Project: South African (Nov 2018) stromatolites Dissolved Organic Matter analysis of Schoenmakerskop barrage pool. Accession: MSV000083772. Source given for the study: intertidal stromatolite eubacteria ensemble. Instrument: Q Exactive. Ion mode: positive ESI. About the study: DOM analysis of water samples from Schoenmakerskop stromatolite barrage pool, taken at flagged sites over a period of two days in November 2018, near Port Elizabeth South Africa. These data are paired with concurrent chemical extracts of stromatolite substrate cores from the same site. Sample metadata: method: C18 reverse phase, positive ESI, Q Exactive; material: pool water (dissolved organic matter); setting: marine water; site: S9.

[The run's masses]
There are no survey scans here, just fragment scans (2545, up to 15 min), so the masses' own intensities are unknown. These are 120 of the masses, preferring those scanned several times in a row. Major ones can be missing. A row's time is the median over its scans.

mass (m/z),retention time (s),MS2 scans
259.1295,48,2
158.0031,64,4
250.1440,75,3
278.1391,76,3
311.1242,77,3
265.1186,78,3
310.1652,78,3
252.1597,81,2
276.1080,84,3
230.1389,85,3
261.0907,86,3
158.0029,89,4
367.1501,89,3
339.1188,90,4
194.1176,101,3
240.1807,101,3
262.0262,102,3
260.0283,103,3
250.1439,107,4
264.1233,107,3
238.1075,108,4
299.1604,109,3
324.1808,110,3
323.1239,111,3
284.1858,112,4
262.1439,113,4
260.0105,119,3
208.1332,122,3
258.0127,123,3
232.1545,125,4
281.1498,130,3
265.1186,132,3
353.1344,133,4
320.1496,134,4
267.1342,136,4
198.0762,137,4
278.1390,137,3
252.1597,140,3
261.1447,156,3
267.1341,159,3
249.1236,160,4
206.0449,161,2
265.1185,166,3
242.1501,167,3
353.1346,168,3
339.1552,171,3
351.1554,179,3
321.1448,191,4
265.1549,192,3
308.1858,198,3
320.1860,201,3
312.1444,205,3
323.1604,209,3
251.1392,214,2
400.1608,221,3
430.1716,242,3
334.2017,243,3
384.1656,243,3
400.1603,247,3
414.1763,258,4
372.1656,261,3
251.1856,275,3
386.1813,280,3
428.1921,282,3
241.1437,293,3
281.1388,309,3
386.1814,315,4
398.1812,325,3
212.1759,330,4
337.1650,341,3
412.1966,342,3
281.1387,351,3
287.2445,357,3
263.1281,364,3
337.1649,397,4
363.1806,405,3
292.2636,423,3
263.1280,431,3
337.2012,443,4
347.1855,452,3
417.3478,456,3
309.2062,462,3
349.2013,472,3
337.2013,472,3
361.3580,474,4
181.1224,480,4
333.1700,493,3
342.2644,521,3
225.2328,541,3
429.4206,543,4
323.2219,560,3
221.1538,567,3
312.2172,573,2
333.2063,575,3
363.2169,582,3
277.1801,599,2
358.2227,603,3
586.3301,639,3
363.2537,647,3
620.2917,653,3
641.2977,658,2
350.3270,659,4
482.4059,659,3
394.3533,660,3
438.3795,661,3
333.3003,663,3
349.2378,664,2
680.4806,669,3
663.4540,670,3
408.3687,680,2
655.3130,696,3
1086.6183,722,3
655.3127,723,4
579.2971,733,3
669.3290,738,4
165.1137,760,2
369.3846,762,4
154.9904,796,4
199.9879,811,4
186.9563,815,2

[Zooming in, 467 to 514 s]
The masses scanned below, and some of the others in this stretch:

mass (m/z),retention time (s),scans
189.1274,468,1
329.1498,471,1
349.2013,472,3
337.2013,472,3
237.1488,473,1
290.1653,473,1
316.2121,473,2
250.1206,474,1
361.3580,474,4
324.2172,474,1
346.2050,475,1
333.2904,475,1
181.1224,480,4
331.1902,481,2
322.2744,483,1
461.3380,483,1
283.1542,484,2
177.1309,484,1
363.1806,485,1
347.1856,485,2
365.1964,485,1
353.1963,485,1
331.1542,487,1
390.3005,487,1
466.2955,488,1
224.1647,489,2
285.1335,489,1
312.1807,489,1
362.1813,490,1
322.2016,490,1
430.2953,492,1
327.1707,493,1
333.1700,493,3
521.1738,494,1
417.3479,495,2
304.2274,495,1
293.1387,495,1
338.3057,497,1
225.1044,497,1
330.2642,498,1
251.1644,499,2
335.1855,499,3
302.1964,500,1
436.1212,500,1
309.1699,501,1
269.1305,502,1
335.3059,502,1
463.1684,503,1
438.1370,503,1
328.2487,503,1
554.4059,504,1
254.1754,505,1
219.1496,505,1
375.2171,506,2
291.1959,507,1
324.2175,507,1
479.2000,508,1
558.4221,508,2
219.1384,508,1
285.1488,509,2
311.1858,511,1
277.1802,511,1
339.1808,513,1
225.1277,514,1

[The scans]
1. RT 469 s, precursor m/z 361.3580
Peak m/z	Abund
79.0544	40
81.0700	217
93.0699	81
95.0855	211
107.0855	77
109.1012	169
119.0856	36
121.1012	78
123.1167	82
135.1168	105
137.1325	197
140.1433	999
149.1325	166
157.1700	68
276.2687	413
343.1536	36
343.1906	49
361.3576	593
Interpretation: Likely formula C24H44N2 ([M+H]+, ion C24H45N2+). Estimated probability 0.96.
Assigned peaks: 81.0700 C6H9+; 93.0699 C7H9+; 95.0855 C7H11+; 107.0855 C8H11+; 109.1012 C8H13+; 121.1012 C9H13+; 123.1167 C9H15+; 135.1168 C10H15+; 137.1325 C10H17+; 140.1433 C9H18N+; 149.1325 C11H17+; 157.1700 C9H21N2+; 276.2687 C19H34N+ (C5H11N lost); 361.3576 C24H45N2+ precursor

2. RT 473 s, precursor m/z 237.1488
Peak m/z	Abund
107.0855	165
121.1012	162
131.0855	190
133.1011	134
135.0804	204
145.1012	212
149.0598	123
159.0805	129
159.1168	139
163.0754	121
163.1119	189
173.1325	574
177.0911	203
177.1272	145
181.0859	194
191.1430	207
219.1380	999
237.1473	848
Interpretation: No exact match. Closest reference: Walleminone, C=C1CC(O)C(O)C(C)C(=O)CC2C1CC2(C)C ([M+H-H2O]+ 235.1693), shifted by +1.9793 (+O -CH2). Ion formula C14H21O3+. Treat the relationship as a lead only.
Assigned peaks: 107.0855 C8H11+; 121.1012 C9H13+; 131.0855 C10H11+; 133.1011 C10H13+; 135.0804 C9H11O+; 145.1012 C11H13+ (C3H8O3 lost); 149.0598 C9H9O2+ (C5H12O lost); 159.0805 C11H11O+; 159.1168 C12H15+ (C2H6O3 lost); 163.0754 C10H11O2+ (C4H10O lost); 163.1119 C11H15O+ (C3H6O2 lost); 173.1325 C13H17+ (CH2O2 + H2O lost); 177.0911 C11H13O2+ (C3H8O lost); 177.1272 C12H17O+ (C2H4O2 lost); 181.0859 C10H13O3+ (C4H8 lost); 191.1430 C13H19O+ (CH2O2 lost); 219.1380 C14H19O2+ (H2O lost); 237.1473 C14H21O3+ precursor

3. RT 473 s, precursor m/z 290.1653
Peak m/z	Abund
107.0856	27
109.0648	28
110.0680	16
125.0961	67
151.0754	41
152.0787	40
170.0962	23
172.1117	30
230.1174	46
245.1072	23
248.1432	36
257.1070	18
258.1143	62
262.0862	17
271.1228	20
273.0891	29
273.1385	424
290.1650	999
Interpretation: Likely formula C19H19N3 ([M+H]+, ion C19H20N3+). Estimated probability 0.97.
Assigned peaks: 107.0856 C8H11+; 170.0962 C12H12N+; 172.1117 C12H14N+; 245.1072 C17H13N2+ (C2H7N lost); 248.1432 C18H18N+ (CH2N2 lost); 258.1143 C18H14N2+•; 273.1385 C19H17N2+ (NH3 lost); 290.1650 C19H20N3+ precursor

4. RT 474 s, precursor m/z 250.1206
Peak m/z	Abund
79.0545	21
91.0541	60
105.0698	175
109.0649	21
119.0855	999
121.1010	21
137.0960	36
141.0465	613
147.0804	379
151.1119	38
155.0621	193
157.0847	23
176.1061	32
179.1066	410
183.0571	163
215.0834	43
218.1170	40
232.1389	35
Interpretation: Low-mass fragments fit 119.0855 C9H11+, 105.0698 C8H9+, 91.0541 C7H7+.

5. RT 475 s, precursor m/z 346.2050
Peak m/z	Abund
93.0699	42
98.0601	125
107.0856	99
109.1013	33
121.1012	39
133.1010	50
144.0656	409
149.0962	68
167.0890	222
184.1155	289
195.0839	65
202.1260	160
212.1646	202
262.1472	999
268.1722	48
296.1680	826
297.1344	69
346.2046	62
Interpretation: Likely formula C17H31NO4S ([M+H]+, ion C17H32NO4S+). Estimated probability 0.83.
Assigned peaks: 93.0699 C7H9+; 98.0601 C5H8NO+; 107.0856 C8H11+; 133.1010 C10H13+; 144.0656 C6H10NO3+; 149.0962 C10H13O+; 167.0890 C10H15S+; 184.1155 C10H18NS+; 202.1260 C10H20NOS+; 212.1646 C12H22NO2+; 262.1472 C12H24NO3S+ (C5H8O lost); 268.1722 C15H26NOS+ (C2H6O3 lost); 296.1680 C16H26NO2S+; 346.2046 C17H32NO4S+ precursor

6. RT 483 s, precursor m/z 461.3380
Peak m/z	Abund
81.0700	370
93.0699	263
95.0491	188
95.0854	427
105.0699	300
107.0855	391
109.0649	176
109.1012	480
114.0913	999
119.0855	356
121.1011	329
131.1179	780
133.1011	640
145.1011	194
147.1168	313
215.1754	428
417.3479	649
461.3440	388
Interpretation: Likely formula C27H44N2O4 ([M+H]+, ion C27H45N2O4+). Estimated probability 0.76.
Assigned peaks: 81.0700 C6H9+; 93.0699 C7H9+; 95.0491 C6H7O+; 95.0854 C7H11+; 105.0699 C8H9+; 107.0855 C8H11+; 109.0649 C7H9O+; 109.1012 C8H13+; 114.0913 C6H12NO+; 119.0855 C9H11+; 121.1011 C9H13+; 131.1179 C6H15N2O+; 133.1011 C10H13+; 145.1011 C11H13+; 147.1168 C11H15+; 215.1754 C11H23N2O2+; 417.3479 C26H45N2O2+ (CO2 lost)

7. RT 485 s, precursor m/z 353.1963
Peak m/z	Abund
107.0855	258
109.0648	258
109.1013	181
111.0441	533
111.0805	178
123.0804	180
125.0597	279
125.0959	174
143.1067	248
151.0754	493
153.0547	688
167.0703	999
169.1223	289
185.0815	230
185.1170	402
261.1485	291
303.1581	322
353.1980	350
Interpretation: Ion formula C19H29O6+; adduct and structure open. Estimated probability 0.99.
Assigned peaks: 107.0855 C8H11+; 109.0648 C7H9O+; 109.1013 C8H13+; 111.0441 C6H7O2+; 111.0805 C7H11O+; 123.0804 C8H11O+; 125.0597 C7H9O2+; 125.0959 C8H13O+; 143.1067 C8H15O2+; 151.0754 C9H11O2+; 153.0547 C8H9O3+; 167.0703 C9H11O3+; 169.1223 C10H17O2+; 185.0815 C9H13O4+; 185.1170 C10H17O3+; 261.1485 C16H21O3+ (C3H8O3 lost); 303.1581 C18H23O4+; 353.1980 C19H29O6+ precursor

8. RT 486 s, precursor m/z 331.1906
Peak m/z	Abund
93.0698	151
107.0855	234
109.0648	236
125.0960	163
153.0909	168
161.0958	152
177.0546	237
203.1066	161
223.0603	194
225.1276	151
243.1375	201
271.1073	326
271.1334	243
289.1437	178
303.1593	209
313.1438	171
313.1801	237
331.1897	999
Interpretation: Ion formula C20H27O4+; adduct and structure open. Estimated probability 0.99.
Assigned peaks: 93.0698 C7H9+; 107.0855 C8H11+; 109.0648 C7H9O+; 125.0960 C8H13O+; 153.0909 C9H13O2+; 161.0958 C11H13O+; 177.0546 C10H9O3+; 203.1066 C13H15O2+; 225.1276 C16H17O+; 243.1375 C16H19O2+ (C4H8O2 lost); 271.1334 C17H19O3+ (C3H8O lost); 289.1437 C17H21O4+ (C3H6 lost); 303.1593 C18H23O4+ (C2H4 lost); 313.1801 C20H25O3+ (H2O lost); 331.1897 C20H27O4+ precursor

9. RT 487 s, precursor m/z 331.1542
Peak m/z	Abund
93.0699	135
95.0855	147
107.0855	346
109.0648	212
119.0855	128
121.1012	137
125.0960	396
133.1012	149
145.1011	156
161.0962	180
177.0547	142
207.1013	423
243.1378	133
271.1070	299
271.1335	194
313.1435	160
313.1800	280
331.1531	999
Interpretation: Ion formula C19H23O5+; adduct and structure open. Estimated probability 0.99.
Assigned peaks: 93.0699 C7H9+; 95.0855 C7H11+; 107.0855 C8H11+; 109.0648 C7H9O+; 119.0855 C9H11+; 121.1012 C9H13+; 125.0960 C8H13O+; 133.1012 C10H13+; 145.1011 C11H13+; 161.0962 C11H13O+; 177.0547 C10H9O3+; 207.1013 C12H15O3+; 243.1378 C16H19O2+ (C3H4O3 lost); 271.1335 C17H19O3+ (C2H4O2 lost); 313.1435 C19H21O4+ (H2O lost); 331.1531 C19H23O5+ precursor

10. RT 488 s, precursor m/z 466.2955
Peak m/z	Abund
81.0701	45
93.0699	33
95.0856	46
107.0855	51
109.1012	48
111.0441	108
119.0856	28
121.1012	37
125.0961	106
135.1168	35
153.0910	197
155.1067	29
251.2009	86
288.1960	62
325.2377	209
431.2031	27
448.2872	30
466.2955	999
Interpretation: Ion formula probably C29H40NO4+. Estimated probability 0.84.
Assigned peaks: 81.0701 C6H9+; 93.0699 C7H9+; 95.0856 C7H11+; 107.0855 C8H11+; 109.1012 C8H13+; 111.0441 C6H7O2+; 119.0856 C9H11+; 121.1012 C9H13+; 125.0961 C8H13O+; 135.1168 C10H15+; 153.0910 C9H13O2+; 155.1067 C9H15O2+; 251.2009 C16H27O2+; 288.1960 C18H26NO2+; 325.2377 C19H33O4+; 466.2955 C29H40NO4+ precursor

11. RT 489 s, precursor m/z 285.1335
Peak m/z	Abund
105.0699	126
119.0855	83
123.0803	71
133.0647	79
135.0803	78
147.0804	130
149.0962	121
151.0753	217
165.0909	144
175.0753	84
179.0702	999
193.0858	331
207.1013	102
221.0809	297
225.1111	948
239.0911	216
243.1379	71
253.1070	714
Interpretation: Likely formula C14H20O6 ([M+H]+, ion C14H21O6+). Estimated probability 0.99.
Assigned peaks: 105.0699 C8H9+; 119.0855 C9H11+; 123.0803 C8H11O+; 133.0647 C9H9O+; 135.0803 C9H11O+; 147.0804 C10H11O+; 149.0962 C10H13O+; 151.0753 C9H11O2+; 165.0909 C10H13O2+; 175.0753 C11H11O2+; 179.0702 C10H11O3+; 193.0858 C11H13O3+ (C3H8O3 lost); 207.1013 C12H15O3+ (C2H6O3 lost); 221.0809 C12H13O4+; 239.0911 C12H15O5+ (C2H6O lost); 253.1070 C13H17O5+ (CH4O lost)

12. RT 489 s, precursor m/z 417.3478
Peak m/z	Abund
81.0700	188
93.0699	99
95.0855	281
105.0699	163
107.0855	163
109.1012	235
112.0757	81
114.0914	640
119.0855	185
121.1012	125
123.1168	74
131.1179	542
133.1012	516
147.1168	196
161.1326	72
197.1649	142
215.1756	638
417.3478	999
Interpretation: C26H45N2O2+ fits the precursor's mass; [M+H]+ of C26H44N2O2. Structure not assigned.
Assigned peaks: 81.0700 C6H9+; 93.0699 C7H9+; 95.0855 C7H11+; 105.0699 C8H9+; 107.0855 C8H11+; 109.1012 C8H13+; 112.0757 C6H10NO+; 114.0914 C6H12NO+; 119.0855 C9H11+; 121.1012 C9H13+; 123.1168 C9H15+; 131.1179 C6H15N2O+; 133.1012 C10H13+; 147.1168 C11H15+; 161.1326 C12H17+; 197.1649 C11H21N2O+; 215.1756 C11H23N2O2+; 417.3478 C26H45N2O2+ precursor

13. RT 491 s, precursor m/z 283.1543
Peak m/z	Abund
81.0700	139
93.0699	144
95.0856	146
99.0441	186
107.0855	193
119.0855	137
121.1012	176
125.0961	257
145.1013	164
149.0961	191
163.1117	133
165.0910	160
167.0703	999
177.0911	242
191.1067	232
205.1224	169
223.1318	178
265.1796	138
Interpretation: Likely formula C15H22O5 ([M+H]+, ion C15H23O5+). Estimated probability 0.86.
Assigned peaks: 81.0700 C6H9+; 93.0699 C7H9+; 95.0856 C7H11+; 99.0441 C5H7O2+; 107.0855 C8H11+; 119.0855 C9H11+; 121.1012 C9H13+; 125.0961 C8H13O+; 145.1013 C11H13+; 149.0961 C10H13O+; 163.1117 C11H15O+; 165.0910 C10H13O2+; 167.0703 C9H11O3+; 177.0911 C11H13O2+; 191.1067 C12H15O2+ (C3H8O3 lost); 205.1224 C13H17O2+ (C2H6O3 lost)

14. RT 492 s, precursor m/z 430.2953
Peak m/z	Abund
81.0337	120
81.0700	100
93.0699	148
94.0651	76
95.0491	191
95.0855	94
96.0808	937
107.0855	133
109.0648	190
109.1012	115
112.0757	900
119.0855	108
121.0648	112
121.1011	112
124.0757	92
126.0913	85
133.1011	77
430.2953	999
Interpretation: Ion formula C26H40NO4+; adduct and structure open. Estimated probability 1.00.
Assigned peaks: 81.0337 C5H5O+; 81.0700 C6H9+; 93.0699 C7H9+; 94.0651 C6H8N+; 95.0491 C6H7O+; 95.0855 C7H11+; 96.0808 C6H10N+; 107.0855 C8H11+; 109.0648 C7H9O+; 109.1012 C8H13+; 112.0757 C6H10NO+; 119.0855 C9H11+; 121.0648 C8H9O+; 121.1011 C9H13+; 124.0757 C7H10NO+; 126.0913 C7H12NO+; 133.1011 C10H13+; 430.2953 C26H40NO4+ precursor

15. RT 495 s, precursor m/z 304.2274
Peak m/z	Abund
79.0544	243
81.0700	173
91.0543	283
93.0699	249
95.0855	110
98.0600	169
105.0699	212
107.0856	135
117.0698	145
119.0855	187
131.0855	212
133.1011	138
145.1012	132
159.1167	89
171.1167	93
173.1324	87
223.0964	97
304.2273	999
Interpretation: Ion formula C19H30NO2+; adduct and structure open. Estimated probability 0.99.
Assigned peaks: 79.0544 C6H7+; 81.0700 C6H9+; 91.0543 C7H7+; 93.0699 C7H9+; 95.0855 C7H11+; 98.0600 C5H8NO+; 105.0699 C8H9+; 107.0856 C8H11+; 117.0698 C9H9+; 119.0855 C9H11+; 131.0855 C10H11+; 133.1011 C10H13+; 145.1012 C11H13+; 159.1167 C12H15+; 171.1167 C13H15+; 173.1324 C13H17+; 304.2273 C19H30NO2+ precursor

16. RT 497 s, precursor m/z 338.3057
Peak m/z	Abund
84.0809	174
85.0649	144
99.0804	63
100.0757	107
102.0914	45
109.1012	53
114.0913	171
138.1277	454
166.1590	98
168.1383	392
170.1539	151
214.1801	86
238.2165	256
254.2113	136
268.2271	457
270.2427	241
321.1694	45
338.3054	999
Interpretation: Ion formula C21H40NO2+; adduct and structure open. Estimated probability 0.98.
Assigned peaks: 84.0809 C5H10N+; 85.0649 C5H9O+; 99.0804 C6H11O+; 100.0757 C5H10NO+; 102.0914 C5H12NO+; 109.1012 C8H13+; 114.0913 C6H12NO+; 138.1277 C9H16N+; 166.1590 C11H20N+; 168.1383 C10H18NO+; 170.1539 C10H20NO+; 214.1801 C12H24NO2+; 238.2165 C15H28NO+; 254.2113 C15H28NO2+ (C6H12 lost); 268.2271 C16H30NO2+ (C5H10 lost); 270.2427 C16H32NO2+ (C5H8 lost); 338.3054 C21H40NO2+ precursor

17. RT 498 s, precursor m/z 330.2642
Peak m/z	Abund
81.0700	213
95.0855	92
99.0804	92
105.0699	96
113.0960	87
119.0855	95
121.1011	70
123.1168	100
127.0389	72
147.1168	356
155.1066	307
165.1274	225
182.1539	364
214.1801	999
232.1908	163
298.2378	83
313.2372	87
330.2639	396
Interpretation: Likely formula C18H35NO4 ([M+H]+, ion C18H36NO4+). Estimated probability 0.94. Likely class: Fatty Acyls.
Assigned peaks: 81.0700 C6H9+; 95.0855 C7H11+; 99.0804 C6H11O+; 105.0699 C8H9+; 113.0960 C7H13O+; 119.0855 C9H11+; 121.1011 C9H13+; 123.1168 C9H15+; 127.0389 C6H7O3+; 147.1168 C11H15+; 155.1066 C9H15O2+; 165.1274 C11H17O+; 182.1539 C11H20NO+; 214.1801 C12H24NO2+; 232.1908 C12H26NO3+ (C6H10O lost); 298.2378 C17H32NO3+ (CH4O lost); 313.2372 C18H33O4+ (NH3 lost); 330.2639 C18H36NO4+ precursor

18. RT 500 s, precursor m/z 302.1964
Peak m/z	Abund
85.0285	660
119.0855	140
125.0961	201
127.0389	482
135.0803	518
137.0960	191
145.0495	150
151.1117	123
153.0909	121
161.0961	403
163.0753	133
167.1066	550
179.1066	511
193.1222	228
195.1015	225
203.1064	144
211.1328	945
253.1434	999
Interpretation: Likely formula C15H24O5 ([M+NH4]+, ion C15H28NO5+). Estimated probability 0.98.
Assigned peaks: 85.0285 C4H5O2+; 119.0855 C9H11+; 125.0961 C8H13O+; 127.0389 C6H7O3+; 135.0803 C9H11O+; 137.0960 C9H13O+; 145.0495 C6H9O4+; 151.1117 C10H15O+; 153.0909 C9H13O2+; 161.0961 C11H13O+; 163.0753 C10H11O2+; 167.1066 C10H15O2+; 193.1222 C12H17O2+; 203.1064 C13H15O2+; 211.1328 C12H19O3+ (C3H9NO2 lost); 253.1434 C14H21O4+

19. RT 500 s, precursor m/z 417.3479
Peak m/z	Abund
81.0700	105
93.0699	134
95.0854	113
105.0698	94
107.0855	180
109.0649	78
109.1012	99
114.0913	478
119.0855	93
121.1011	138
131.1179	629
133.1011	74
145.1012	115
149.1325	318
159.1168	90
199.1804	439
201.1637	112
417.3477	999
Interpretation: Ion formula probably C26H45N2O2+. Estimated probability 0.67.
Assigned peaks: 81.0700 C6H9+; 93.0699 C7H9+; 95.0854 C7H11+; 105.0698 C8H9+; 107.0855 C8H11+; 109.0649 C7H9O+; 109.1012 C8H13+; 114.0913 C6H12NO+; 119.0855 C9H11+; 121.1011 C9H13+; 131.1179 C6H15N2O+; 133.1011 C10H13+; 145.1012 C11H13+; 149.1325 C11H17+; 159.1168 C12H15+; 199.1804 C11H23N2O+; 201.1637 C15H21+; 417.3477 C26H45N2O2+ precursor

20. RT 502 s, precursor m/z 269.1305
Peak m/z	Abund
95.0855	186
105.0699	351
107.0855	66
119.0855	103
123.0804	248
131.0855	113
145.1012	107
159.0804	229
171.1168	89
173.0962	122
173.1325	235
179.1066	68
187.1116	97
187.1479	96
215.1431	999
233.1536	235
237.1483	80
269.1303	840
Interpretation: Likely formula C15H21ClO2 ([M+H]+, ion C15H22ClO2+). Estimated probability 0.95.
Assigned peaks: 95.0855 C7H11+; 105.0699 C8H9+; 107.0855 C8H11+; 119.0855 C9H11+; 123.0804 C8H11O+; 131.0855 C10H11+; 145.1012 C11H13+; 171.1168 C13H15+; 173.0962 C12H13O+; 173.1325 C13H17+ (C2H5ClO2 lost); 179.1066 C11H15O2+ (C4H7Cl lost); 187.1116 C13H15O+; 187.1479 C14H19+ (CH3ClO2 lost); 215.1431 C15H19O+; 233.1536 C15H21O2+ (HCl lost); 269.1303 C15H22ClO2+ precursor

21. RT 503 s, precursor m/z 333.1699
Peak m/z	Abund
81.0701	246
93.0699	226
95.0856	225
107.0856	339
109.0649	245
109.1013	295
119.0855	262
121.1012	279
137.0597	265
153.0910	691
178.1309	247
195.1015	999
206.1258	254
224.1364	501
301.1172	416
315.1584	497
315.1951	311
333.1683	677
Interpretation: Ion formula C19H25O5+; adduct and structure open. Estimated probability 0.99.
Assigned peaks: 81.0701 C6H9+; 93.0699 C7H9+; 95.0856 C7H11+; 107.0856 C8H11+; 109.0649 C7H9O+; 109.1013 C8H13+; 119.0855 C9H11+; 121.1012 C9H13+; 137.0597 C8H9O2+; 153.0910 C9H13O2+; 195.1015 C11H15O3+; 315.1584 C19H23O4+ (H2O lost); 333.1683 C19H25O5+ precursor

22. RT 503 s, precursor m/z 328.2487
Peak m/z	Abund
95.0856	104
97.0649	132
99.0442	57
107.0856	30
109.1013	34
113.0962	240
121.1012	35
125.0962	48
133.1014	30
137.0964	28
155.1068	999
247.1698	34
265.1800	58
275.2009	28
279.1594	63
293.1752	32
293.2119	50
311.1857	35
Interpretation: Likely formula C18H30O4 ([M+NH4]+, ion C18H34NO4+). Estimated probability 0.96.
Assigned peaks: 95.0856 C7H11+; 97.0649 C6H9O+; 99.0442 C5H7O2+; 113.0962 C7H13O+; 125.0962 C8H13O+; 155.1068 C9H15O2+; 265.1800 C16H25O3+; 293.2119 C18H29O3+ (H2O + NH3 lost)

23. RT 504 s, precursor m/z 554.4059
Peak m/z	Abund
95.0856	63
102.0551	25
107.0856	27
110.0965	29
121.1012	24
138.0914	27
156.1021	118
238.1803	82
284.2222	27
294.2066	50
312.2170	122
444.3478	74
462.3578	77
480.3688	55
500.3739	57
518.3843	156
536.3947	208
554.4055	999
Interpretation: Likely formula C31H55NO7 ([M+H]+, ion C31H56NO7+). Estimated probability 0.89.
Assigned peaks: 95.0856 C7H11+; 102.0551 C4H8NO2+; 107.0856 C8H11+; 110.0965 C7H12N+; 121.1012 C9H13+; 138.0914 C8H12NO+; 156.1021 C8H14NO2+; 238.1803 C14H24NO2+; 284.2222 C16H30NO3+; 294.2066 C17H28NO3+; 312.2170 C17H30NO4+; 444.3478 C28H46NO3+; 462.3578 C28H48NO4+ (C3H8O3 lost); 480.3688 C28H50NO5+ (C3H6O2 lost); 500.3739 C31H50NO4+ (3 H2O lost); 518.3843 C31H52NO5+ (2 H2O lost); 536.3947 C31H54NO6+ (H2O lost); 554.4055 C31H56NO7+ precursor

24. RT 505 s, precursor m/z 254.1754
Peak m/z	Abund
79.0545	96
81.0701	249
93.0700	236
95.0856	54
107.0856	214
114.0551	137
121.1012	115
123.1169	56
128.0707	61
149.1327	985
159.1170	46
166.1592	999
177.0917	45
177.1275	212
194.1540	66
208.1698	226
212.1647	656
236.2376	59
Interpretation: Ion formula C14H24NO3+; adduct and structure open. Estimated probability 1.00.
Assigned peaks: 79.0545 C6H7+; 81.0701 C6H9+; 93.0700 C7H9+; 95.0856 C7H11+; 107.0856 C8H11+; 114.0551 C5H8NO2+; 121.1012 C9H13+; 123.1169 C9H15+; 128.0707 C6H10NO2+; 149.1327 C11H17+; 159.1170 C12H15+; 166.1592 C11H20N+ (C3H4O3 lost); 177.0917 C11H13O2+; 177.1275 C12H17O+ (C2H7NO2 lost); 194.1540 C12H20NO+ (C2H4O2 lost); 208.1698 C13H22NO+ (CH2O2 lost); 212.1647 C12H22NO2+ (C2H2O lost)

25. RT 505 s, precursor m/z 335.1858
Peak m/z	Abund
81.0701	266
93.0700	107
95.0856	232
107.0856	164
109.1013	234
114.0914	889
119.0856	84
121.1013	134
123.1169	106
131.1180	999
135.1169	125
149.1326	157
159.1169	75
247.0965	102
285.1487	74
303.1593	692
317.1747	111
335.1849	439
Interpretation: Ion formula C19H27O5+; adduct and structure open. Estimated probability 0.99.
Assigned peaks: 81.0701 C6H9+; 93.0700 C7H9+; 95.0856 C7H11+; 107.0856 C8H11+; 109.1013 C8H13+; 119.0856 C9H11+; 121.1013 C9H13+; 123.1169 C9H15+; 135.1169 C10H15+; 149.1326 C11H17+; 159.1169 C12H15+; 247.0965 C14H15O4+ (C5H12O lost); 285.1487 C18H21O3+; 303.1593 C18H23O4+ (CH4O lost); 317.1747 C19H25O4+ (H2O lost); 335.1849 C19H27O5+ precursor

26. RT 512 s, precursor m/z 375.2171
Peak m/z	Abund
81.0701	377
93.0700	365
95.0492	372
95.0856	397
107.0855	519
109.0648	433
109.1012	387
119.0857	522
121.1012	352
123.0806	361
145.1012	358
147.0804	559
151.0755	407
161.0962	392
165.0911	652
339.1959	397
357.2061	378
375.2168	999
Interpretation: Ion formula C22H31O5+; adduct and structure open. Estimated probability 1.00.
Assigned peaks: 81.0701 C6H9+; 93.0700 C7H9+; 95.0492 C6H7O+; 95.0856 C7H11+; 107.0855 C8H11+; 109.0648 C7H9O+; 109.1012 C8H13+; 119.0857 C9H11+; 121.1012 C9H13+; 123.0806 C8H11O+; 145.1012 C11H13+; 147.0804 C10H11O+; 151.0755 C9H11O2+; 161.0962 C11H13O+; 165.0911 C10H13O2+; 339.1959 C22H27O3+ (2 H2O lost); 357.2061 C22H29O4+ (H2O lost); 375.2168 C22H31O5+ precursor

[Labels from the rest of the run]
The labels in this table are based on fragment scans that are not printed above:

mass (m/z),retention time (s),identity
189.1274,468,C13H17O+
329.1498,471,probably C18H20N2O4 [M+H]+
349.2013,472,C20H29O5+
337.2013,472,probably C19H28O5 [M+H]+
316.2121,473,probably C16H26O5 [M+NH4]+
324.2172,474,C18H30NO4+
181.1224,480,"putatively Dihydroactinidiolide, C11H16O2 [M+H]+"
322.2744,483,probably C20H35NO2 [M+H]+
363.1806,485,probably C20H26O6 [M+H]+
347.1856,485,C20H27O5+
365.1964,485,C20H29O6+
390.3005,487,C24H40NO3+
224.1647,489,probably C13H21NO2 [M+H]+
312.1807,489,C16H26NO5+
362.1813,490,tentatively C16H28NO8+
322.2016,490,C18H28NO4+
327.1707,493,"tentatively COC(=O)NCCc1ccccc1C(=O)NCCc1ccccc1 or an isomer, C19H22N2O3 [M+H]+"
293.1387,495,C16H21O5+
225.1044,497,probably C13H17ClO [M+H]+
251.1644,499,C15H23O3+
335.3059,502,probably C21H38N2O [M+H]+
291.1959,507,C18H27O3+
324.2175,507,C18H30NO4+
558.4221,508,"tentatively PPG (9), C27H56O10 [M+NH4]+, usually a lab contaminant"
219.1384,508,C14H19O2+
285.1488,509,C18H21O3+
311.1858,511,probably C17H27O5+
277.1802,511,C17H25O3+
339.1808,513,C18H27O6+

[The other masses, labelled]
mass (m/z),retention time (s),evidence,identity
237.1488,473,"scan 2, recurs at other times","C14H21O3+ (perhaps background, or a peak's tail)"
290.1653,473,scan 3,probably C19H19N3 [M+H]+
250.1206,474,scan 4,unlabelled
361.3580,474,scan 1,probably C24H44N2 [M+H]+
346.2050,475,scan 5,probably C17H31NO4S [M+H]+
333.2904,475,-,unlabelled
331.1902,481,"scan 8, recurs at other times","C20H27O4+ (perhaps background, or a peak's tail)"
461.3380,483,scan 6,probably C27H44N2O4 [M+H]+
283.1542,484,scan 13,probably C15H22O5 [M+H]+
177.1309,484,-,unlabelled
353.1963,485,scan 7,C19H29O6+
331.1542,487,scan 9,C19H23O5+
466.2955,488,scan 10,tentatively C29H40NO4+
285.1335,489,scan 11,probably C14H20O6 [M+H]+
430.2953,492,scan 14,C26H40NO4+
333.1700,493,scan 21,C19H25O5+
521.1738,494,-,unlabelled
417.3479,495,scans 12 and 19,probably C26H44N2O2 [M+H]+
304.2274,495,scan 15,C19H30NO2+
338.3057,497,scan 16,C21H40NO2+
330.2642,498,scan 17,probably C18H35NO4 [M+H]+
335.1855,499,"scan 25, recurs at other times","C19H27O5+ (perhaps background, or a peak's tail)"
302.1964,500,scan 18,probably C15H24O5 [M+NH4]+
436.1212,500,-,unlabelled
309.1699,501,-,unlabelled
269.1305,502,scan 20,probably C15H21ClO2 [M+H]+
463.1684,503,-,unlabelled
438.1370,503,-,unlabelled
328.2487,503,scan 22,probably C18H30O4 [M+NH4]+
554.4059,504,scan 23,probably C31H55NO7 [M+H]+
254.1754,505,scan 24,C14H24NO3+
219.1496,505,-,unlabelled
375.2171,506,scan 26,C22H31O5+
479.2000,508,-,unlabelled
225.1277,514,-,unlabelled